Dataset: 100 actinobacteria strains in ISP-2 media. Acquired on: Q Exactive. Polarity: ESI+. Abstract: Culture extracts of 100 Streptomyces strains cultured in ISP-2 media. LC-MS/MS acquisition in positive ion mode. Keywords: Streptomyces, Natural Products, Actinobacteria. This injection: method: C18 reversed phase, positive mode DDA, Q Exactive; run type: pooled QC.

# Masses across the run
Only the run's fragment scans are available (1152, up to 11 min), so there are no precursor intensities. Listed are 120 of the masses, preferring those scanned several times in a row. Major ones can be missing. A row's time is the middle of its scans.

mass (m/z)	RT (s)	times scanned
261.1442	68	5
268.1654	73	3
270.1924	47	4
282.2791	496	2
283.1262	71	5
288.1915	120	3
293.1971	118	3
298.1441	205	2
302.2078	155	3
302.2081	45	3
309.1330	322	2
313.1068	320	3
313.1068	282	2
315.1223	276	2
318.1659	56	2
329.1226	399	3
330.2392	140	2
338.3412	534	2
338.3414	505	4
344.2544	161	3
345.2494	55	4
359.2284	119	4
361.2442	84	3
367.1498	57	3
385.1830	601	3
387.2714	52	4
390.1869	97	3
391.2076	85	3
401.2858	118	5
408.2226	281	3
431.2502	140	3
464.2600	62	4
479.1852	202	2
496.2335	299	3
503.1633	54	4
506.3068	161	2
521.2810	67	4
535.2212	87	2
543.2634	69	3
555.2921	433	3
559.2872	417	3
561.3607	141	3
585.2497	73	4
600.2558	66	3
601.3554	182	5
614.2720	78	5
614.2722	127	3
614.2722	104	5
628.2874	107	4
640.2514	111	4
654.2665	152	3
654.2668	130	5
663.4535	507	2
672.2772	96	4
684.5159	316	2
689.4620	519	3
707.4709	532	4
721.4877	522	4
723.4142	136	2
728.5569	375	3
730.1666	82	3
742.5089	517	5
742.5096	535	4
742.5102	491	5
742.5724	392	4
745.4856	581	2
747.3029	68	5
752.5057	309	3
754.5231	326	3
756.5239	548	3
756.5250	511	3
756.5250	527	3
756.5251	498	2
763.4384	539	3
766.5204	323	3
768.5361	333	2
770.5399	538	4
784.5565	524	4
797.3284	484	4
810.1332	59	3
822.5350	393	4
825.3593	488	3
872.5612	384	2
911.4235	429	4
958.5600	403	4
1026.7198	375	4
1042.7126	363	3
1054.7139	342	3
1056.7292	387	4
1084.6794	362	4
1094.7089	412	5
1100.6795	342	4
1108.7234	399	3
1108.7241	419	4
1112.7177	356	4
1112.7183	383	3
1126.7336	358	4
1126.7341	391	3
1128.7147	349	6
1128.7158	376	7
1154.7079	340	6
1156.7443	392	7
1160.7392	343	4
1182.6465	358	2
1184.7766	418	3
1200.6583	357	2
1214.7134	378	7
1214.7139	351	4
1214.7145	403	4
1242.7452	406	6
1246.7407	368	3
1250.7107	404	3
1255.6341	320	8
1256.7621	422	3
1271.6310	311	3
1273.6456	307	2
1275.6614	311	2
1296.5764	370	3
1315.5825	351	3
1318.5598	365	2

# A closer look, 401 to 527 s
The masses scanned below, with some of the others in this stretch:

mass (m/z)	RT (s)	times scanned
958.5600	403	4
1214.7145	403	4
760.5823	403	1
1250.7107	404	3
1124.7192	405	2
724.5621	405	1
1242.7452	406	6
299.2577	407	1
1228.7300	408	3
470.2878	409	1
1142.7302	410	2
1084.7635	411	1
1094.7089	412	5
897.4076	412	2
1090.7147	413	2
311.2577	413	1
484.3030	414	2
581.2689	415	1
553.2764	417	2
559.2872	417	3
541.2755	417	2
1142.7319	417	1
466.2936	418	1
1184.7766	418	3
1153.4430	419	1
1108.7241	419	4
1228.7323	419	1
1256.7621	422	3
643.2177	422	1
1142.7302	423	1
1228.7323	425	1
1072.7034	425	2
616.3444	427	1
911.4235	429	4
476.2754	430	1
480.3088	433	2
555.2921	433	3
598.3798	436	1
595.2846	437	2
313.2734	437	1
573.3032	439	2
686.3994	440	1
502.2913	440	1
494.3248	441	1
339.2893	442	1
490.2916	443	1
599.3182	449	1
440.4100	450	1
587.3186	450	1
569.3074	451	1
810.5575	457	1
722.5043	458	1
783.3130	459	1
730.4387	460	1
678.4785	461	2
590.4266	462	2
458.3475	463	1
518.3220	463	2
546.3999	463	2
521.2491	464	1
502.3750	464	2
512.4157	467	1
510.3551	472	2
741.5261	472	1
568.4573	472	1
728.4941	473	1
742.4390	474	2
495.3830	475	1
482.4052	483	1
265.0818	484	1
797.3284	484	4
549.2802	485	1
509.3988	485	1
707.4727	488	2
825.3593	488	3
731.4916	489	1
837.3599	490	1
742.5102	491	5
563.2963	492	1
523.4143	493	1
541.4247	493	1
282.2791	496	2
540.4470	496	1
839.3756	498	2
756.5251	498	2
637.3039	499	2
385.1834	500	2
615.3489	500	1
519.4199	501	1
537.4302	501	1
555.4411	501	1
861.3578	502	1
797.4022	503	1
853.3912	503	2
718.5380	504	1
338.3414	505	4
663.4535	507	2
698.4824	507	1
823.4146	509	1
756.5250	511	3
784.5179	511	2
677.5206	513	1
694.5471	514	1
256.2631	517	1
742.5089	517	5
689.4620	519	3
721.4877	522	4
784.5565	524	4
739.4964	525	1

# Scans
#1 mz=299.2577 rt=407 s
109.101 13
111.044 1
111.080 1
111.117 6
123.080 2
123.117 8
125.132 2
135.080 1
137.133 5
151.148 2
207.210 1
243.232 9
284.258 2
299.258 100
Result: Composition C18H35O3+; not identified further.
Peaks:
109.101: C8H13+ loss of C10H22O3
111.044: C6H7O2+
111.080: C7H11O+ loss of C11H24O2
111.117: C8H15+ loss of C10H20O3
123.080: C8H11O+
123.117: C9H15+ loss of C9H20O3
125.132: C9H17+ loss of C9H18O3
135.080: C9H11O+
137.133: C10H17+ loss of C8H18O3
151.148: C11H19+ loss of C7H16O3
207.210: C15H27+ loss of C3H8O3
243.232: C15H31O2+ loss of C3H4O
299.258: C18H35O3+ (precursor)

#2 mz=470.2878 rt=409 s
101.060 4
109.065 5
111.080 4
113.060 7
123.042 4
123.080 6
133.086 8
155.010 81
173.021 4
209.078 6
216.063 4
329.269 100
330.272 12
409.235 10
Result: Composition C21H45NO8P+; not identified further. Class: Glycerophospholipids.
Peaks:
101.060: C5H9O2+
109.065: C7H9O+
111.080: C7H11O+
113.060: C6H9O2+
123.080: C8H11O+
133.086: C6H13O3+
155.010: C3H8O5P+
329.269: C19H37O4+ loss of C2H8NO4P
409.235: C19H38O7P+ loss of C2H7NO

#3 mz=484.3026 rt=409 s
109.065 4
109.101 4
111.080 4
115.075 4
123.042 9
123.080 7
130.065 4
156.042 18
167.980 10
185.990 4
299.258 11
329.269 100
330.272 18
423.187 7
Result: Likely formula C22H46NO8P ([M+H]+, ion C22H47NO8P+).
Peaks:
111.080: C7H11O+
123.080: C8H11O+
156.042: C3H11NO4P+
299.258: C18H35O3+ loss of C4H12NO5P
329.269: C19H37O4+ loss of C3H10NO4P

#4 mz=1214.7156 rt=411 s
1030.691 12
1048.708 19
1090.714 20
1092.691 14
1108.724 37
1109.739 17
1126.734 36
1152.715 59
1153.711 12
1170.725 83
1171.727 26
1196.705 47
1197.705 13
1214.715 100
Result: Tentatively Malonylniphimycin, CNC(=N)NCCCC=CCCCC(C)CC(C)C1OC(=O)C(C)C(O)C=CC(C)C(O)CC(O)C(C)C(O)CCC(C)C(O)CC2(O)OC(CC(OC(=O)CC(=O)O)CC(O)CC(O)CC(O)C=CC=CC1C)CC(OC(=O)CC(=O)O)C2O or a related isomer (C61H103N3O21, [M+H]+). Class: Carboxylic acids and derivatives.
Chance of each structure for C61H103N3O21 [M+H]+:
Malonylniphimycin, CNC(=N)NCCCC=CCCCC(C)CC(C)C1OC(=O)C(C)C(O)C=CC(C)C(O)CC(O)C(C)C(O)CCC(C)C(O)CC2(O)OC(CC(OC(=O)CC(=O)O)CC(O)CC(O)CC(O)C=CC=CC1C)CC(OC(=O)CC(=O)O)C2O (0.18)
something else (0.82)
Peaks:
1090.714: C59H100N3O15+ loss of C2H4O6
1108.724: C59H102N3O16+ loss of C2H2O5
1126.734: C59H104N3O17+ loss of C2O4
1152.715: C60H102N3O18+ loss of CH2O3
1170.725: C60H104N3O19+ loss of CO2
1196.705: C61H102N3O20+ loss of H2O
1214.715: C61H104N3O21+ (precursor)

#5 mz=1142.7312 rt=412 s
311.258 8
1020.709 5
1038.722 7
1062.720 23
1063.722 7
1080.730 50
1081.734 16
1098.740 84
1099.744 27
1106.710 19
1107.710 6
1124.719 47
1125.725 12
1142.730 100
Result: Tentatively Niphimycin, CNC(=N)NCCCC=CCCCC(C)CC(C)C1OC(=O)C(C)C(O)C=CC(C)C(O)CC(O)C(C)C(O)CCC(C)C(O)CC2(O)OC(CC(OC(=O)CC(=O)O)CC(O)CC(O)C(C)C(O)C=CC=CC1C)CC(O)C2O or a related isomer (C59H103N3O18, [M+H]+). Class: Macrolides and analogues.
Chance of each structure for C59H103N3O18 [M+H]+:
Niphimycin, CNC(=N)NCCCC=CCCCC(C)CC(C)C1OC(=O)C(C)C(O)C=CC(C)C(O)CC(O)C(C)C(O)CCC(C)C(O)CC2(O)OC(CC(OC(=O)CC(=O)O)CC(O)CC(O)C(C)C(O)C=CC=CC1C)CC(O)C2O (0.25)
Scopafungin, CC(CCCC=CCCCN(C)C(=N)N)CC(C)C1OC(=O)C(C)C(O)C=CC(C)C(O)C(C)C(O)C(C)C(O)CCCC(O)CC2(O)OC(CC(OC(=O)CC(=O)O)CC(O)CC(O)C(C)C(O)C=CC=CC1C)CC(O)C2O (0.21)
niphimycin C, CN=C(N)NCCCC=CCCCC(C)CC(C)C1OC(=O)C(C)C(O)C=CC(C)C(O)CC(O)C(C)C(O)CCC(C)C(O)CC2(O)OC(CC(O)CC(OC(=O)CC(=O)O)CC(O)C(C)C(O)C=CC=CC1C)CC(O)C2O (0.11)
something else (0.43)
Peaks:
311.258: C19H35O3+
1020.709: C56H98N3O13+ loss of C3H6O5
1038.722: C56H100N3O14+ loss of C3H4O4
1062.720: C58H100N3O14+ loss of CH4O4
1080.730: C58H102N3O15+ loss of CH2O3
1098.740: C58H104N3O16+ loss of CO2
1106.710: C59H100N3O16+ loss of 2 H2O
1124.719: C59H102N3O17+ loss of H2O
1142.730: C59H104N3O18+ (precursor)

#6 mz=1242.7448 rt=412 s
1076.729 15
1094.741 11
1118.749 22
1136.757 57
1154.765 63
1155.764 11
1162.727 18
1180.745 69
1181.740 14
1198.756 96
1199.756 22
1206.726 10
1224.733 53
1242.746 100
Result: Neutral losses: H2O to 1224.733, 2 H2O to 1206.726, CO2 to 1198.756. No formula scored well. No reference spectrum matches.

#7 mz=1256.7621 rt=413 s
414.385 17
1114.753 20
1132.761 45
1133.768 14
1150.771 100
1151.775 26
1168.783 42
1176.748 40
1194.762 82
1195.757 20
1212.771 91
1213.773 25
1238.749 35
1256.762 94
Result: Neutral losses: H2O to 1238.749, CO2 to 1212.771. No formula scored well. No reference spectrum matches.

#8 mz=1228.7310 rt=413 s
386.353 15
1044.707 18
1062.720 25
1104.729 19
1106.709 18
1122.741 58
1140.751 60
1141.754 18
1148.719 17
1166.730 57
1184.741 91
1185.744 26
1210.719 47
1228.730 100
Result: Likely formula C62H105N3O21 ([M+H]+, ion C62H106N3O21+).
Chance of each structure for C62H105N3O21 [M+H]+:
19-O-malonylniphimycin, CNC(=N)NCCCC=CCCCC(C)CC(C)C1OC(=O)C(C)C(O)C=CC(C)C(O)CC(O)C(C)C(O)CCC(C)C(O)CC2(O)OC(CC(OC(=O)CC(=O)O)CC(O)CC(O)C(C)C(O)C=CC=CC1C)CC(OC(=O)CC(=O)O)C2O (0.16)
Niphimycin D, CN=C(N)NCCCC=CCCCC(C)CC(C)C1OC(=O)C(C)C(O)C=CC(C)C(O)CC(O)C(C)C(O)CCC(C)C(O)CC2(O)OC(CC(O)CC(OC(=O)CC(=O)O)CC(O)C(C)C(O)C=CC=CC1C)CC(OC(=O)CC(=O)O)C2O (0.09)
Niphimycin E, CNC(=N)NCCCC=CCCCC(C)CC(C)C1OC(=O)C(C)C(O)C=CC(C)C(O)CC(O)C(C)C(O)CCC(C)C(OC(=O)CC(=O)O)CC2(O)OC(CC(OC(=O)CC(=O)O)CC(O)CC(O)C(C)C(O)C=CC=CC1C)CC(O)C2O (0.04)
CNC(=N)NCCCC=CCCCC(C)CC(C)C1OC(=O)C(C)C(O)C=CC(C)C(O)CC(O)C(C)C(O)CCC(C)C(O)CC2(O)OC(CC(OC(=O)CC(=O)O)CC(O)CC(O)C(C)C(O)C=CC=CC1C)CC(O)C2OC(=O)CC(=O)O (0.03)
something else (0.68)
Peaks:
386.353: C25H44N3+
1062.720: C58H100N3O14+ loss of C4H6O7
1104.729: C60H102N3O15+ loss of C2H4O6
1106.709: C59H100N3O16+ loss of C3H6O5
1122.741: C60H104N3O16+ loss of C2H2O5
1140.751: C60H106N3O17+ loss of C2O4
1148.719: C61H102N3O17+ loss of CH4O4
1166.730: C61H104N3O18+ loss of CH2O3
1184.741: C61H106N3O19+ loss of CO2
1210.719: C62H104N3O20+ loss of H2O
1228.730: C62H106N3O21+ (precursor)

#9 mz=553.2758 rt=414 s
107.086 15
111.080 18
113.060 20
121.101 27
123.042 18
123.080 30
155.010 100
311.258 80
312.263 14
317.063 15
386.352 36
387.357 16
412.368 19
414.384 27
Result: Composition C27H41N2O10+; not identified further. A better scan would help confirm this.

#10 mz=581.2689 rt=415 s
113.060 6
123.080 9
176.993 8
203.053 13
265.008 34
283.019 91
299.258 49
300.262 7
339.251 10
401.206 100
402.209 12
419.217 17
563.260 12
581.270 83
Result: Likely the lipid LPI 15:0 (C24H47O12P, [M+Na]+).
Peaks:
113.060: C6H9O2+
123.080: C8H11O+
176.993: C3H7NaO5P+
203.053: C6H12NaO6+
265.008: C6H11NaO8P+
283.019: C6H13NaO9P+
299.258: C18H35O3+
339.251: C18H36NaO4+
401.206: C18H35NaO6P+ loss of C6H12O6
419.217: C18H37NaO7P+ loss of C6H10O5
563.260: C24H45NaO11P+ loss of H2O
581.270: C24H47NaO12P+ (precursor)

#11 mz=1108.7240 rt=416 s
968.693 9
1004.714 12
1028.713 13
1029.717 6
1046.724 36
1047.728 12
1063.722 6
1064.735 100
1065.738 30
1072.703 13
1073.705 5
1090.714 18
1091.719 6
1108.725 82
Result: Neutral losses: H2O to 1090.714, 2 H2O to 1072.703, CO2 to 1064.735. No formula scored well. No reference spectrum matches.

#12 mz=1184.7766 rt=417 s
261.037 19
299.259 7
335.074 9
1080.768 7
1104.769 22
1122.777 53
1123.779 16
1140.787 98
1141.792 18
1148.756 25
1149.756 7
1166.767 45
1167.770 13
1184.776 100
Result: Neutral losses: H2O to 1166.767, 2 H2O to 1148.756, CO2 to 1140.787. No formula scored well. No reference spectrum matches.

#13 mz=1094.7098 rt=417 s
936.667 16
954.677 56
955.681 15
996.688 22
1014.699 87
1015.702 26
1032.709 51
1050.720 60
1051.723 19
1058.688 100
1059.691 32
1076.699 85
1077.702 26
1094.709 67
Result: Likely formula C58H99N3O16 ([M+H]+, ion C58H100N3O16+).
Peaks:
936.667: C55H90N3O9+
954.677: C55H92N3O10+ loss of C3H8O6
996.688: C57H94N3O11+
1014.699: C57H96N3O12+ loss of CH4O4
1032.709: C57H98N3O13+ loss of CH2O3
1050.720: C57H100N3O14+ loss of CO2
1058.688: C58H96N3O14+ loss of 2 H2O
1076.699: C58H98N3O15+ loss of H2O
1094.709: C58H100N3O16+ (precursor)

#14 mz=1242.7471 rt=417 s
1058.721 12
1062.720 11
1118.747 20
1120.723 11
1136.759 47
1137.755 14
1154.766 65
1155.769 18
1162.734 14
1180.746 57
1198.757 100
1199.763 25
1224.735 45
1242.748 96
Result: Neutral losses: H2O to 1224.735, CO2 to 1198.757. No formula scored well. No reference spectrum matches.

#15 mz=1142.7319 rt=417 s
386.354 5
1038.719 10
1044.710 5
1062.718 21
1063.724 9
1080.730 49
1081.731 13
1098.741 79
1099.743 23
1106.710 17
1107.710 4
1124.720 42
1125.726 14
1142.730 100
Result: Tentatively Niphimycin, CNC(=N)NCCCC=CCCCC(C)CC(C)C1OC(=O)C(C)C(O)C=CC(C)C(O)CC(O)C(C)C(O)CCC(C)C(O)CC2(O)OC(CC(OC(=O)CC(=O)O)CC(O)CC(O)C(C)C(O)C=CC=CC1C)CC(O)C2O or a related isomer (C59H103N3O18, [M+H]+).
Chance of each structure for C59H103N3O18 [M+H]+:
Niphimycin, CNC(=N)NCCCC=CCCCC(C)CC(C)C1OC(=O)C(C)C(O)C=CC(C)C(O)CC(O)C(C)C(O)CCC(C)C(O)CC2(O)OC(CC(OC(=O)CC(=O)O)CC(O)CC(O)C(C)C(O)C=CC=CC1C)CC(O)C2O (0.25)
Scopafungin, CC(CCCC=CCCCN(C)C(=N)N)CC(C)C1OC(=O)C(C)C(O)C=CC(C)C(O)C(C)C(O)C(C)C(O)CCCC(O)CC2(O)OC(CC(OC(=O)CC(=O)O)CC(O)CC(O)C(C)C(O)C=CC=CC1C)CC(O)C2O (0.21)
niphimycin C, CN=C(N)NCCCC=CCCCC(C)CC(C)C1OC(=O)C(C)C(O)C=CC(C)C(O)CC(O)C(C)C(O)CCC(C)C(O)CC2(O)OC(CC(O)CC(OC(=O)CC(=O)O)CC(O)C(C)C(O)C=CC=CC1C)CC(O)C2O (0.11)
something else (0.43)
Peaks:
386.354: C25H44N3+
1038.719: C56H100N3O14+ loss of C3H4O4
1044.710: C58H98N3O13+
1062.718: C58H100N3O14+ loss of CH4O4
1080.730: C58H102N3O15+ loss of CH2O3
1098.741: C58H104N3O16+ loss of CO2
1106.710: C59H100N3O16+ loss of 2 H2O
1124.720: C59H102N3O17+ loss of H2O
1142.730: C59H104N3O18+ (precursor)

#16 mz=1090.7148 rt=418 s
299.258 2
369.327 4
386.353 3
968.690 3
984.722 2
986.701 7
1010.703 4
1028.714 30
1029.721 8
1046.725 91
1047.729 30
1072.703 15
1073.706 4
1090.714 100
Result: Neutral losses: H2O to 1072.703, CO2 to 1046.725. No formula scored well. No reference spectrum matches.

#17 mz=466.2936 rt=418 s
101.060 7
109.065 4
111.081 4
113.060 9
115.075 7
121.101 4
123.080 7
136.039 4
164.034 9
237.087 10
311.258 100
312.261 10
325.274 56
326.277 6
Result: lysophosphatidylethanolamine; LPE 17:1; C22H44NO7P; [M+H]+.
Peaks:
101.060: C5H9O2+
109.065: C7H9O+
111.081: C7H11O+
113.060: C6H9O2+
115.075: C6H11O2+
121.101: C9H13+
123.080: C8H11O+
164.034: C8H6NO3+
311.258: C19H35O3+ loss of C3H10NO4P
325.274: C20H37O3+ loss of C2H8NO4P

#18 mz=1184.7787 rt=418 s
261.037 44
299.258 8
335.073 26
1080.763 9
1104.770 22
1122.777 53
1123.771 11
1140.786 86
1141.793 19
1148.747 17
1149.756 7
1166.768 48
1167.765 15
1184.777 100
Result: Neutral losses: H2O to 1166.768, CO2 to 1140.786. No formula scored well. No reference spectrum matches.

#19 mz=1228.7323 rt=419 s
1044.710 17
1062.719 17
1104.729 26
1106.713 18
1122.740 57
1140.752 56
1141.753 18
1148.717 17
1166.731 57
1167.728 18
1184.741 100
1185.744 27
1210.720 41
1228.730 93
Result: Likely formula C62H105N3O21 ([M+H]+, ion C62H106N3O21+).
Chance of each structure for C62H105N3O21 [M+H]+:
19-O-malonylniphimycin, CNC(=N)NCCCC=CCCCC(C)CC(C)C1OC(=O)C(C)C(O)C=CC(C)C(O)CC(O)C(C)C(O)CCC(C)C(O)CC2(O)OC(CC(OC(=O)CC(=O)O)CC(O)CC(O)C(C)C(O)C=CC=CC1C)CC(OC(=O)CC(=O)O)C2O (0.16)
Niphimycin D, CN=C(N)NCCCC=CCCCC(C)CC(C)C1OC(=O)C(C)C(O)C=CC(C)C(O)CC(O)C(C)C(O)CCC(C)C(O)CC2(O)OC(CC(O)CC(OC(=O)CC(=O)O)CC(O)C(C)C(O)C=CC=CC1C)CC(OC(=O)CC(=O)O)C2O (0.09)
Niphimycin E, CNC(=N)NCCCC=CCCCC(C)CC(C)C1OC(=O)C(C)C(O)C=CC(C)C(O)CC(O)C(C)C(O)CCC(C)C(OC(=O)CC(=O)O)CC2(O)OC(CC(OC(=O)CC(=O)O)CC(O)CC(O)C(C)C(O)C=CC=CC1C)CC(O)C2O (0.04)
CNC(=N)NCCCC=CCCCC(C)CC(C)C1OC(=O)C(C)C(O)C=CC(C)C(O)CC(O)C(C)C(O)CCC(C)C(O)CC2(O)OC(CC(OC(=O)CC(=O)O)CC(O)CC(O)C(C)C(O)C=CC=CC1C)CC(O)C2OC(=O)CC(=O)O (0.03)
something else (0.68)
Peaks:
1044.710: C58H98N3O13+ loss of C4H8O8
1062.719: C58H100N3O14+ loss of C4H6O7
1104.729: C60H102N3O15+ loss of C2H4O6
1122.740: C60H104N3O16+ loss of C2H2O5
1140.752: C60H106N3O17+ loss of C2O4
1166.731: C61H104N3O18+ loss of CH2O3
1184.741: C61H106N3O19+ loss of CO2
1210.720: C62H104N3O20+ loss of H2O
1228.730: C62H106N3O21+ (precursor)

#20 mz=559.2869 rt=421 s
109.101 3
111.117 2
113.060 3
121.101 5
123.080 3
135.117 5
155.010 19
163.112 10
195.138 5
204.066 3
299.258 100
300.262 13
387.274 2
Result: Appears at about the same time as scan 10, and together they fit one molecule, C24H47O12P, as [M+Na]+ there and [M+H]+ here. So this ion is probably C24H48O12P+.
Peaks:
121.101: C9H13+
135.117: C10H15+
155.010: C3H8O5P+
163.112: C11H15O+
195.138: C12H19O2+
299.258: C18H35O3+

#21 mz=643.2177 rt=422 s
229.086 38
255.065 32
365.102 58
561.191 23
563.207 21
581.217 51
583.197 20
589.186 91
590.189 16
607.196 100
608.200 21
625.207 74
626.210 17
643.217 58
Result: Likely formula C36H34O11 ([M+H]+, ion C36H35O11+).
Peaks:
229.086: C14H13O3+
255.065: C15H11O4+
365.102: C21H17O6+
561.191: C35H29O7+
563.207: C35H31O7+ loss of CH4O4
581.217: C35H33O8+ loss of CH2O3
583.197: C34H31O9+ loss of C2H4O2
589.186: C36H29O8+ loss of 3 H2O
607.196: C36H31O9+ loss of 2 H2O
625.207: C36H33O10+ loss of H2O
643.217: C36H35O11+ (precursor)

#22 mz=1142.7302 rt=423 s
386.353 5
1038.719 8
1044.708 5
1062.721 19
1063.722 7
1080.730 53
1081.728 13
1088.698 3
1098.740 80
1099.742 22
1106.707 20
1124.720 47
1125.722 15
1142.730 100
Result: Tentatively Niphimycin, CNC(=N)NCCCC=CCCCC(C)CC(C)C1OC(=O)C(C)C(O)C=CC(C)C(O)CC(O)C(C)C(O)CCC(C)C(O)CC2(O)OC(CC(OC(=O)CC(=O)O)CC(O)CC(O)C(C)C(O)C=CC=CC1C)CC(O)C2O or a related isomer (C59H103N3O18, [M+H]+).
Chance of each structure for C59H103N3O18 [M+H]+:
Niphimycin, CNC(=N)NCCCC=CCCCC(C)CC(C)C1OC(=O)C(C)C(O)C=CC(C)C(O)CC(O)C(C)C(O)CCC(C)C(O)CC2(O)OC(CC(OC(=O)CC(=O)O)CC(O)CC(O)C(C)C(O)C=CC=CC1C)CC(O)C2O (0.25)
Scopafungin, CC(CCCC=CCCCN(C)C(=N)N)CC(C)C1OC(=O)C(C)C(O)C=CC(C)C(O)C(C)C(O)C(C)C(O)CCCC(O)CC2(O)OC(CC(OC(=O)CC(=O)O)CC(O)CC(O)C(C)C(O)C=CC=CC1C)CC(O)C2O (0.21)
niphimycin C, CN=C(N)NCCCC=CCCCC(C)CC(C)C1OC(=O)C(C)C(O)C=CC(C)C(O)CC(O)C(C)C(O)CCC(C)C(O)CC2(O)OC(CC(O)CC(OC(=O)CC(=O)O)CC(O)C(C)C(O)C=CC=CC1C)CC(O)C2O (0.11)
something else (0.43)
Peaks:
386.353: C25H44N3+
1038.719: C56H100N3O14+ loss of C3H4O4
1044.708: C58H98N3O13+
1062.721: C58H100N3O14+ loss of CH4O4
1080.730: C58H102N3O15+ loss of CH2O3
1098.740: C58H104N3O16+ loss of CO2
1106.707: C59H100N3O16+ loss of 2 H2O
1124.720: C59H102N3O17+ loss of H2O
1142.730: C59H104N3O18+ (precursor)

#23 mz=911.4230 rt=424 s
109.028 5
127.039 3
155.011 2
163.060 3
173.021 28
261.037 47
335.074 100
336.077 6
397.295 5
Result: Ion formula probably C38H72O22P+.
Chance of each structure for C38H71O22P [M+H]+:
LPIM2(17:0/0:0), CCCCCCCCCCCCCCCCC(=O)OCC(O)COP(=O)(O)OC1C(OC2OC(CO)C(O)C(O)C2O)C(O)C(O)C(O)C1OC1OC(CO)C(O)C(O)C1O (0.44)
something else (0.56)
Peaks:
109.028: C6H5O2+
173.021: C3H10O6P+
261.037: C6H14O9P+
335.074: C9H20O11P+
397.295: C23H41O5+

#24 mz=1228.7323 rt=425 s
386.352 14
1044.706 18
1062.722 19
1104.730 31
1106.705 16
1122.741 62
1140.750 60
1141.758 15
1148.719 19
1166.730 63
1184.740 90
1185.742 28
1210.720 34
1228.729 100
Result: Likely formula C62H105N3O21 ([M+H]+, ion C62H106N3O21+).
Chance of each structure for C62H105N3O21 [M+H]+:
19-O-malonylniphimycin, CNC(=N)NCCCC=CCCCC(C)CC(C)C1OC(=O)C(C)C(O)C=CC(C)C(O)CC(O)C(C)C(O)CCC(C)C(O)CC2(O)OC(CC(OC(=O)CC(=O)O)CC(O)CC(O)C(C)C(O)C=CC=CC1C)CC(OC(=O)CC(=O)O)C2O (0.16)
Niphimycin D, CN=C(N)NCCCC=CCCCC(C)CC(C)C1OC(=O)C(C)C(O)C=CC(C)C(O)CC(O)C(C)C(O)CCC(C)C(O)CC2(O)OC(CC(O)CC(OC(=O)CC(=O)O)CC(O)C(C)C(O)C=CC=CC1C)CC(OC(=O)CC(=O)O)C2O (0.09)
Niphimycin E, CNC(=N)NCCCC=CCCCC(C)CC(C)C1OC(=O)C(C)C(O)C=CC(C)C(O)CC(O)C(C)C(O)CCC(C)C(OC(=O)CC(=O)O)CC2(O)OC(CC(OC(=O)CC(=O)O)CC(O)CC(O)C(C)C(O)C=CC=CC1C)CC(O)C2O (0.04)
CNC(=N)NCCCC=CCCCC(C)CC(C)C1OC(=O)C(C)C(O)C=CC(C)C(O)CC(O)C(C)C(O)CCC(C)C(O)CC2(O)OC(CC(OC(=O)CC(=O)O)CC(O)CC(O)C(C)C(O)C=CC=CC1C)CC(O)C2OC(=O)CC(=O)O (0.03)
something else (0.68)
Peaks:
386.352: C25H44N3+
1104.730: C60H102N3O15+ loss of C2H4O6
1122.741: C60H104N3O16+ loss of C2H2O5
1140.750: C60H106N3O17+ loss of C2O4
1148.719: C61H102N3O17+ loss of CH4O4
1166.730: C61H104N3O18+ loss of CH2O3
1184.740: C61H106N3O19+ loss of CO2
1210.720: C62H104N3O20+ loss of H2O
1228.729: C62H106N3O21+ (precursor)

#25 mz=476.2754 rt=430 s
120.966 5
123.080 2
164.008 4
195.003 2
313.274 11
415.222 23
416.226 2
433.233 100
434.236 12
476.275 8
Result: C21H44NO7P, seen as [M+Na]+: LPE 16:0. The spectrum gives chain length, not branching or attachment site.
Peaks:
164.008: C2H8NNaO4P+
195.003: C3H9NaO6P+
313.274: C19H37O3+ loss of C2H7NNaO4P
415.222: C19H37NaO6P+ loss of C2H7NO
433.233: C19H39NaO7P+ loss of C2H5N
476.275: C21H44NNaO7P+ (precursor)

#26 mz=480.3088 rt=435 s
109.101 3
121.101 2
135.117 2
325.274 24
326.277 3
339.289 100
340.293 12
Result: Fragments are those of a lysophosphatidylethanolamine. Mass fits LPE 18:1, C23H46NO7P, as [M+H]+.
Peaks:
325.274: C20H37O3+ loss of C3H10NO4P
339.289: C21H39O3+ loss of C2H8NO4P

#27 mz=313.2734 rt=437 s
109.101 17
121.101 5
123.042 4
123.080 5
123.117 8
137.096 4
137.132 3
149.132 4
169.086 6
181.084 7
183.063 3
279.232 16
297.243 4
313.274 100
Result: Composition C19H37O3+; not identified further.
Peaks:
109.101: C8H13+
121.101: C9H13+
123.080: C8H11O+
123.117: C9H15+ loss of C10H22O3
137.096: C9H13O+
137.132: C10H17+ loss of C9H20O3
149.132: C11H17+
279.232: C18H31O2+
297.243: C18H33O3+ loss of CH4
313.274: C19H37O3+ (precursor)

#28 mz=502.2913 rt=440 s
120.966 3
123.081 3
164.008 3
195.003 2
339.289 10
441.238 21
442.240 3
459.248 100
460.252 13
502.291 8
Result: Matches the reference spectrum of LPE 18:1: C23H46NO7P, ion [M+Na]+.
Peaks:
164.008: C2H8NNaO4P+
195.003: C3H9NaO6P+
339.289: C21H39O3+ loss of C2H7NNaO4P
441.238: C21H39NaO6P+ loss of C2H7NO
459.248: C21H41NaO7P+ loss of C2H5N
502.291: C23H46NNaO7P+ (precursor)

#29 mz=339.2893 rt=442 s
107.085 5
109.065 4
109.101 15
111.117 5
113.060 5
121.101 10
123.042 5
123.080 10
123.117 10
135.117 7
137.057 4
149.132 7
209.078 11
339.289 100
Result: Composition C21H39O3+; not identified further.
Peaks:
107.085: C8H11+
109.065: C7H9O+
109.101: C8H13+
111.117: C8H15+
113.060: C6H9O2+
121.101: C9H13+
123.080: C8H11O+
123.117: C9H15+
135.117: C10H15+
149.132: C11H17+ loss of C10H22O3
339.289: C21H39O3+ (precursor)

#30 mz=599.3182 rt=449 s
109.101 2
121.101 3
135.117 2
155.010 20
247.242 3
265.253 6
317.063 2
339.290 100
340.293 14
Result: Likely formula C27H51O12P ([M+H]+, ion C27H52O12P+). Class: Glycerophospholipids.
Peaks:
155.010: C3H8O5P+
265.253: C18H33O+
339.290: C21H39O3+

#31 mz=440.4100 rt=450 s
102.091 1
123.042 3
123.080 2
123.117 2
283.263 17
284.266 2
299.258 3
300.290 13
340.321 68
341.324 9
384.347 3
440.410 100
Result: Likely formula C27H53NO3 ([M+H]+, ion C27H54NO3+). Class: Fatty Acyls.
Chance of each structure for C27H53NO3 [M+H]+:
CCCCCCCCCCCCCCCC(=O)OCCN1C(C)(C)CC(O)CC1(C)C (in silico) (0.21)
something else (0.79)
Peaks:
283.263: C18H35O2+ loss of C9H19NO
299.258: C18H35O3+ loss of C9H19N
300.290: C18H38NO2+ loss of C9H16O
340.321: C21H42NO2+ loss of C6H12O
440.410: C27H54NO3+ (precursor)

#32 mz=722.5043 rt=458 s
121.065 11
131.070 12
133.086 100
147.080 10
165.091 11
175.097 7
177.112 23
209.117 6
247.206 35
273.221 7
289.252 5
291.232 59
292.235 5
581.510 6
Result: Composition C37H72NO12+; not identified further. Class: Phenol ethers.
Peaks:
121.065: C8H9O+
131.070: C6H11O3+
133.086: C6H13O3+
147.080: C10H11O+
165.091: C10H13O2+
175.097: C8H15O4+
177.112: C8H17O4+
209.117: C12H17O3+
247.206: C17H27O+
273.221: C19H29O+
289.252: C20H33O+
291.232: C19H31O2+

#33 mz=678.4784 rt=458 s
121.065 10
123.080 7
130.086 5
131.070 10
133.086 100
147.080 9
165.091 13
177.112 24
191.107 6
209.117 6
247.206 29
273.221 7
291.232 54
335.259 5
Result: Composition C35H68NO11+; not identified further.
Peaks:
121.065: C8H9O+
123.080: C8H11O+
131.070: C6H11O3+
133.086: C6H13O3+
147.080: C10H11O+
165.091: C10H13O2+
177.112: C8H17O4+
191.107: C12H15O2+
209.117: C12H17O3+
247.206: C17H27O+
273.221: C19H29O+
291.232: C19H31O2+
335.259: C21H35O3+

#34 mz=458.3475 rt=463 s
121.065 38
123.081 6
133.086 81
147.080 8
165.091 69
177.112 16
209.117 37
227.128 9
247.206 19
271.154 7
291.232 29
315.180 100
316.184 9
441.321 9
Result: Likely formula C25H44O6 ([M+NH4]+, ion C25H48NO6+). Class: Benzene and substituted derivatives.
Chance of each structure for C25H44O6 [M+NH4]+:
CCCCCCC(C)(C)c1ccc(OCCOCCOCCOCCOCCO)cc1 (0.43)
CCCCCCCCCc1ccc(OCCOCCOCCOCCOCCO)cc1 (0.11)
CCCCCC(C)(CC)c1ccc(OCCOCCOCCOCCOCCO)cc1 (0.04)
CCC(C)CCC(CC)c1ccc(OCCOCCOCCOCCOCCO)cc1 (0.04)
something else (0.38)
Peaks:
121.065: C8H9O+
123.081: C8H11O+
147.080: C10H11O+
165.091: C10H13O2+
209.117: C12H17O3+
227.128: C12H19O4+
247.206: C17H27O+
271.154: C14H23O5+ loss of C11H25NO
315.180: C16H27O6+ loss of C9H21N
441.321: C25H45O6+ loss of NH3

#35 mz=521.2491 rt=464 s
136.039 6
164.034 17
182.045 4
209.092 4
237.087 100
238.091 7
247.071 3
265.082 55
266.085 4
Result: Antimycin A3, C26H36N2O9, [M+H]+, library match (level 2). SMILES CCCCC1C(=O)OC(C)C(NC(=O)c2cccc(NC=O)c2O)C(=O)OC(C)C1OC(=O)CC(C)C.
Peaks:
136.039: C7H6NO2+ from *c1cccc(NC=O)c1O
164.034: C8H6NO3+ from *C(=O)c1cccc(NC=O)c1O
209.092: C10H13N2O3+
237.087: C11H13N2O4+
247.071: C12H11N2O4+
265.082: C12H13N2O5+

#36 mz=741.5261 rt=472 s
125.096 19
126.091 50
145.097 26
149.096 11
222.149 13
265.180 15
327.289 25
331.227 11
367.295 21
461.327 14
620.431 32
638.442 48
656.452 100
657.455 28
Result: Likely formula C40H69NO10 ([M+NH4]+, ion C40H73N2O10+).
Chance of each structure for C40H69NO10 [M+NH4]+:
COC1CC(CC2CCC(C)C(C(C)C(N)=O)O2)OC2(OC(C)(C3CCC(C)(C4OC(C5OC(O)(CO)C(C)CC5C)CC4C)O3)CC2C)C1C (in silico) (0.13)
COC1CC(CC(O)CCC(C)C=C(C)C(N)=O)OC2(OC(C)(C3CCC(C)(C4OC(C5OC(O)(CO)C(C)CC5C)CC4C)O3)CC2C)C1C (in silico) (0.03)
something else (0.84)
Peaks:
125.096: C8H13O+
126.091: C7H12NO+
145.097: C6H13N2O2+
149.096: C10H13O+
222.149: C13H20NO2+
265.180: C16H25O3+
327.289: C20H39O3+
331.227: C21H31O3+
367.295: C21H39N2O3+
461.327: C28H45O5+
638.442: C39H60NO6+
656.452: C39H62NO7+

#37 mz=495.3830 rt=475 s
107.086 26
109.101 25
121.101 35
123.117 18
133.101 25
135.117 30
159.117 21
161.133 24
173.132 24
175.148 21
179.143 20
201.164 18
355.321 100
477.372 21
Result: Composition C33H51O3+; not identified further.
Peaks:
107.086: C8H11+
109.101: C8H13+
121.101: C9H13+
123.117: C9H15+
133.101: C10H13+
135.117: C10H15+
159.117: C12H15+
161.133: C12H17+
173.132: C13H17+
175.148: C13H19+
179.143: C12H19O+
201.164: C15H21+
355.321: C22H43O3+ loss of C11H8
477.372: C33H49O2+ loss of H2O

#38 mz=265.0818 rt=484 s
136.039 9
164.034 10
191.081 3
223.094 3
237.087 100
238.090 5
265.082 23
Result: Composition C12H13N2O5+; not identified further.
Peaks:
136.039: C7H6NO2+ loss of C5H7NO3
164.034: C8H6NO3+ loss of C4H7NO2
237.087: C11H13N2O4+ loss of CO
265.082: C12H13N2O5+ (precursor)

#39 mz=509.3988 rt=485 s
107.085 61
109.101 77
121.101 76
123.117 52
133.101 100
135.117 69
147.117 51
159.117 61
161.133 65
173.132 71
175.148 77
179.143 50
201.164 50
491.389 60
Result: Composition C34H53O3+; not identified further.
Peaks:
107.085: C8H11+
109.101: C8H13+
121.101: C9H13+
123.117: C9H15+
133.101: C10H13+
135.117: C10H15+
147.117: C11H15+
159.117: C12H15+
161.133: C12H17+
173.132: C13H17+
175.148: C13H19+
179.143: C12H19O+
201.164: C15H21+
491.389: C34H51O2+ loss of H2O

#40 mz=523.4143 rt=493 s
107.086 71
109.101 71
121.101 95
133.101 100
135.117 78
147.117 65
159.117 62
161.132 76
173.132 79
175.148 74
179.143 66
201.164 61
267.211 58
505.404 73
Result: Composition C35H55O3+; not identified further.
Peaks:
107.086: C8H11+
109.101: C8H13+
121.101: C9H13+
133.101: C10H13+
135.117: C10H15+
147.117: C11H15+
159.117: C12H15+
161.132: C12H17+
173.132: C13H17+
175.148: C13H19+
179.143: C12H19O+
201.164: C15H21+
267.211: C20H27+
505.404: C35H53O2+ loss of H2O

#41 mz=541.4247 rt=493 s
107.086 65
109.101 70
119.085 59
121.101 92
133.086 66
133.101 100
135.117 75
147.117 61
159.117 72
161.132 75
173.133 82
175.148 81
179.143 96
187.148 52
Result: Ion formula probably C35H57O4+.
Peaks:
107.086: C8H11+
109.101: C8H13+
119.085: C9H11+
121.101: C9H13+
133.101: C10H13+
135.117: C10H15+
147.117: C11H15+
159.117: C12H15+
161.132: C12H17+
173.133: C13H17+
175.148: C13H19+
179.143: C12H19O+
187.148: C14H19+

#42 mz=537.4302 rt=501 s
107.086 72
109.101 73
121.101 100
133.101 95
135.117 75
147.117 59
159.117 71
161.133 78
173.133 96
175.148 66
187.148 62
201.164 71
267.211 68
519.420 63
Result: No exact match. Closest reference: Dehydroeburicoic acid, C=C(CCC(C(=O)O)C1CCC2(C)C3=CCC4C(C)(CCC(O)C4(C)C)C3=CCC12C)C(C)C ([M+H]+ 469.3676), shifted by +68.0626 (+C5H8). Formula C36H56O3, [M+H]+. The formula is firmer than the structure.
Peaks:
107.086: C8H11+
109.101: C8H13+
121.101: C9H13+
133.101: C10H13+
135.117: C10H15+
147.117: C11H15+
159.117: C12H15+
161.133: C12H17+
173.133: C13H17+
175.148: C13H19+
187.148: C14H19+
201.164: C15H21+
267.211: C20H27+
519.420: C36H55O2+ loss of H2O

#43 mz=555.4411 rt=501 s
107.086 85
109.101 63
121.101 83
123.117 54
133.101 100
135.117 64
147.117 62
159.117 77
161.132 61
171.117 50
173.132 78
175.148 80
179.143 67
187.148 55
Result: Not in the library, but it fragments like Machaerogenin (CC1(CO)CC2C3=CCC4C5(C)CCC(O)C(C)(C)C5CCC4(C)C3(C)CCC23CC1OC3=O) offset by +84.0939 = +C6H12. So [M+H]+ of C36H58O4. The scaffold is a hypothesis.
Peaks:
107.086: C8H11+
109.101: C8H13+
121.101: C9H13+
123.117: C9H15+
133.101: C10H13+
135.117: C10H15+
147.117: C11H15+
159.117: C12H15+
161.132: C12H17+
171.117: C13H15+
173.132: C13H17+
175.148: C13H19+
187.148: C14H19+

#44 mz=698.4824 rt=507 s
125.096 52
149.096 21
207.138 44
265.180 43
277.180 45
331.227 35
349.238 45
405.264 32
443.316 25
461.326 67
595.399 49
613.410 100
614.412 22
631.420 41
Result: Likely formula C38H64O10 ([M+NH4]+, ion C38H68NO10+).
Peaks:
125.096: C8H13O+
149.096: C10H13O+
207.138: C13H19O2+
265.180: C16H25O3+
277.180: C17H25O3+
331.227: C21H31O3+
349.238: C21H33O4+
405.264: C24H37O5+
461.326: C28H45O5+
595.399: C37H55O6+
613.410: C37H57O7+
631.420: C37H59O8+

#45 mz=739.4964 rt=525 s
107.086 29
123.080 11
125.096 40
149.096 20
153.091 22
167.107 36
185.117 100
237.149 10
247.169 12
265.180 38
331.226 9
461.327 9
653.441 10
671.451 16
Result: Likely formula C41H70O11 ([M+H]+, ion C41H71O11+).
Chance of each structure for C41H70O11 [M+H]+:
COC1CC(CC2CCC(C)C(C(C)C(=O)O)O2)OC2(OC(C)(C3CCC(C)(C4OC(C5OC(CO)(OC)C(C)CC5C)CC4C)O3)CC2C)C1C (0.06)
COC(=O)C(C)C1OC(CC2CC(OC)C(C)C3(O2)OC(C)(C2CCC(C)(C4OC(C5OC(O)(CO)C(C)CC5C)CC4C)O2)CC3C)CCC1C (in silico) (0.06)
COCC1(O)OC(C2CC(C)C(C3(C)CCC(C4(C)CC(C)C5(OC(CC6CCC(C)C(C(C)C(=O)O)O6)CC(OC)C5C)O4)O3)O2)C(C)CC1C (0.06)
something else (0.82)
Peaks:
107.086: C8H11+
123.080: C8H11O+
125.096: C8H13O+
149.096: C10H13O+
153.091: C9H13O2+
167.107: C10H15O2+
185.117: C10H17O3+
237.149: C14H21O3+
247.169: C16H23O2+
265.180: C16H25O3+
331.226: C21H31O3+
461.327: C28H45O5+
653.441: C40H61O7+
671.451: C40H63O8+

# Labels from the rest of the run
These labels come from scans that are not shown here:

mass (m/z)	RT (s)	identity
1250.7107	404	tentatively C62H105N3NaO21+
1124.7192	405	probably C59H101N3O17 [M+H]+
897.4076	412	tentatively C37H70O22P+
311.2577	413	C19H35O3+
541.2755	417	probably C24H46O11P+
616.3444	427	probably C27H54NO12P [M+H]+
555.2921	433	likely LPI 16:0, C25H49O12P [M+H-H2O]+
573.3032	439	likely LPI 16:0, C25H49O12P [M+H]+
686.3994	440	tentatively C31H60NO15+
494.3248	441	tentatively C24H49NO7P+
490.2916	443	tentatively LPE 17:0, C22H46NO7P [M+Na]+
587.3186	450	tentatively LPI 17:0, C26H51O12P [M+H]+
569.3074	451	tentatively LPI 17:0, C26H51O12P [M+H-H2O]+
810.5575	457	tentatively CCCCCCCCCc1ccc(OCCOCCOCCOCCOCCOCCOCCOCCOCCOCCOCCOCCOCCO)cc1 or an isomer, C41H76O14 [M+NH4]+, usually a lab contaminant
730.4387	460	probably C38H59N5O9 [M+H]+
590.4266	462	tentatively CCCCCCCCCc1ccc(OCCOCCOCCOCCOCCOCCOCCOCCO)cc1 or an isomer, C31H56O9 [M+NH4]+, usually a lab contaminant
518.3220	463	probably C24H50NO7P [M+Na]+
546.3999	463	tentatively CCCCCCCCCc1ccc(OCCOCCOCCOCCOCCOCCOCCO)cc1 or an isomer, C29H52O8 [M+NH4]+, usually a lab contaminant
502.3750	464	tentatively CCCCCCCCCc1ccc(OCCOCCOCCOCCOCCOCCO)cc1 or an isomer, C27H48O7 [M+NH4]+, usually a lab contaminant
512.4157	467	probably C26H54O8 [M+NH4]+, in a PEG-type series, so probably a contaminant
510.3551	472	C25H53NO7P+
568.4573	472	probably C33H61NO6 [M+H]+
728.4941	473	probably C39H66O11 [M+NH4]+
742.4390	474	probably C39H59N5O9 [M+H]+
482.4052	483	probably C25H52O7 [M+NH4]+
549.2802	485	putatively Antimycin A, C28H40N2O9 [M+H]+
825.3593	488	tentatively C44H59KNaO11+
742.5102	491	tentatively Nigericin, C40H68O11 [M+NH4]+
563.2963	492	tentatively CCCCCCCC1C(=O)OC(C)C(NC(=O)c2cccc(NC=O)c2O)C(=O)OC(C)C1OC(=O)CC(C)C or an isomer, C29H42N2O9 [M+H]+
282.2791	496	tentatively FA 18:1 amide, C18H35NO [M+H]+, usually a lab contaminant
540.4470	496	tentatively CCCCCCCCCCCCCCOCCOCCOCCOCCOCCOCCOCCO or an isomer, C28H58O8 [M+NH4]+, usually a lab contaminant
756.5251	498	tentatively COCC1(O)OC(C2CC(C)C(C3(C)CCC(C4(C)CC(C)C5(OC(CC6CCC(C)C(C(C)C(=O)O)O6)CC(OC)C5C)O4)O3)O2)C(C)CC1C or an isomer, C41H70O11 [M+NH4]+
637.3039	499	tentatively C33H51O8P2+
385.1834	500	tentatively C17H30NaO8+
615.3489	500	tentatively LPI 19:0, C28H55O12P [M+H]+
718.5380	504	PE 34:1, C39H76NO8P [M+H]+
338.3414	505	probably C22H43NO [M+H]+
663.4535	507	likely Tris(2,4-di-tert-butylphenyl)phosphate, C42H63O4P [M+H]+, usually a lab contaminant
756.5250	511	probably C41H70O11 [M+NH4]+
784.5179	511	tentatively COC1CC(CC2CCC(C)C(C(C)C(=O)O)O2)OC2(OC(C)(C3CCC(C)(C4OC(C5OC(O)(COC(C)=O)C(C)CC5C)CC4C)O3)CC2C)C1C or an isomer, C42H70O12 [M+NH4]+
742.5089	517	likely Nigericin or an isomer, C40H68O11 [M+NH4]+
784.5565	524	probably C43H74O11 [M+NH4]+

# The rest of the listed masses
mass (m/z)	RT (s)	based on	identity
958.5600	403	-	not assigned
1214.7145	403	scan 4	tentatively Malonylniphimycin or an isomer, C61H103N3O21 [M+H]+
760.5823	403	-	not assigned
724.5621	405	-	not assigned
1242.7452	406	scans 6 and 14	not assigned
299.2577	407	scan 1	C18H35O3+
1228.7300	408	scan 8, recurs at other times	probably C62H105N3O21 [M+H]+ (perhaps background, or a peak's tail)
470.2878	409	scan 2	C21H45NO8P+
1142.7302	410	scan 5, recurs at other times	tentatively Niphimycin or an isomer, C59H103N3O18 [M+H]+ (perhaps background, or a peak's tail)
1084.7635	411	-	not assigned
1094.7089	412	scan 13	probably C58H99N3O16 [M+H]+
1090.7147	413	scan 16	not assigned
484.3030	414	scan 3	probably C22H46NO8P [M+H]+
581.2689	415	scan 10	likely LPI 15:0, C24H47O12P [M+Na]+
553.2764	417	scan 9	probably C27H41N2O10+
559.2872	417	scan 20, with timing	probably [M+H]+ of the molecule that gives 581.2689 (likely LPI 15:0)
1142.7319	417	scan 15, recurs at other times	tentatively Niphimycin or an isomer, C59H103N3O18 [M+H]+ (perhaps background, or a peak's tail)
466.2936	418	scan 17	LPE 17:1, C22H44NO7P [M+H]+
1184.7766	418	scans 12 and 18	not assigned
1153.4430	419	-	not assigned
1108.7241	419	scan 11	not assigned
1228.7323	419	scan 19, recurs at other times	probably C62H105N3O21 [M+H]+ (perhaps background, or a peak's tail)
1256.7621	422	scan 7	not assigned
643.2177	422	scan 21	probably C36H34O11 [M+H]+
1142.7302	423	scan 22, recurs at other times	tentatively Niphimycin or an isomer, C59H103N3O18 [M+H]+ (perhaps background, or a peak's tail)
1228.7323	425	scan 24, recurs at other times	probably C62H105N3O21 [M+H]+ (perhaps background, or a peak's tail)
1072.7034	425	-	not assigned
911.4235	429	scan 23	tentatively C38H72O22P+
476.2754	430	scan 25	putatively LPE 16:0, C21H44NO7P [M+Na]+
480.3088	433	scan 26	LPE 18:1, C23H46NO7P [M+H]+
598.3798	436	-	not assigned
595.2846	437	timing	probably [M+Na]+ of the molecule that gives 573.3032 (likely LPI 16:0)
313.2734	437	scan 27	C19H37O3+
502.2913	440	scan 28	putatively LPE 18:1, C23H46NO7P [M+Na]+
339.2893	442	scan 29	C21H39O3+
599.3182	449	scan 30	probably C27H51O12P [M+H]+
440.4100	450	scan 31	probably C27H53NO3 [M+H]+
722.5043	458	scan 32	C37H72NO12+, in a PEG-type series, so probably a contaminant
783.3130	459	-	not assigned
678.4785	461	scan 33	C35H68NO11+, in a PEG-type series, so probably a contaminant
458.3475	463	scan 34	probably C25H44O6 [M+NH4]+, in a PEG-type series, so probably a contaminant
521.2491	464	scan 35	putatively Antimycin A3, C26H36N2O9 [M+H]+
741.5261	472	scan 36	probably C40H69NO10 [M+NH4]+
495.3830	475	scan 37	C33H51O3+
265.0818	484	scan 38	C12H13N2O5+
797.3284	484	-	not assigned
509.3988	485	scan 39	C34H53O3+
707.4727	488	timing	probably [M+H-H2O]+ of the molecule that gives 742.5102 (tentatively Nigericin)
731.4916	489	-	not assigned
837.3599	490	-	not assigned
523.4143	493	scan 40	C35H55O3+
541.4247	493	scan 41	tentatively C35H57O4+
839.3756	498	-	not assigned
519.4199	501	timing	probably [M+H-2H2O]+ of the molecule that gives 555.4411 (C36H58O4)
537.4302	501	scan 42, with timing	probably [M+H-H2O]+ of the molecule that gives 555.4411 (C36H58O4)
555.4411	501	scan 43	probably C36H58O4 [M+H]+
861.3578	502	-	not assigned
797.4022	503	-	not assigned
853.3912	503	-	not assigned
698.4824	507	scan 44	probably C38H64O10 [M+NH4]+
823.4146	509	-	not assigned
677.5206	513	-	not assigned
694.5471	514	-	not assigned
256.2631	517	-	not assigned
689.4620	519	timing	probably [M+H-2H2O]+ of the molecule that gives 742.5089 (likely Nigericin or an isomer)
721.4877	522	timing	probably [M+H-H2O]+ of the molecule that gives 739.4964 (C41H70O11)
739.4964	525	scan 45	probably C41H70O11 [M+H]+

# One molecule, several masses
- At 415 s, 2 masses probably come from one molecule, likely LPI 15:0 (C24H47O12P): 581.2689 [M+Na]+ and 559.2872 [M+H]+.
- At 439 s, 2 masses probably come from one molecule, likely LPI 16:0 (C25H49O12P): 573.3032 [M+H]+ and 595.2846 [M+Na]+.
- At 491 s, 2 masses probably come from one molecule, tentatively Nigericin (C40H68O11): 742.5102 [M+NH4]+ and 707.4727 [M+H-H2O]+.
- At 501 s, 3 masses probably come from one molecule, C36H58O4: 555.4411 [M+H]+, 537.4302 [M+H-H2O]+ and 519.4199 [M+H-2H2O]+.
- At 517 s, 2 masses probably come from one molecule, likely Nigericin or an isomer (C40H68O11): 742.5089 [M+NH4]+ and 689.4620 [M+H-2H2O]+.
- At 525 s, 2 masses probably come from one molecule, C41H70O11: 739.4964 [M+H]+ and 721.4877 [M+H-H2O]+.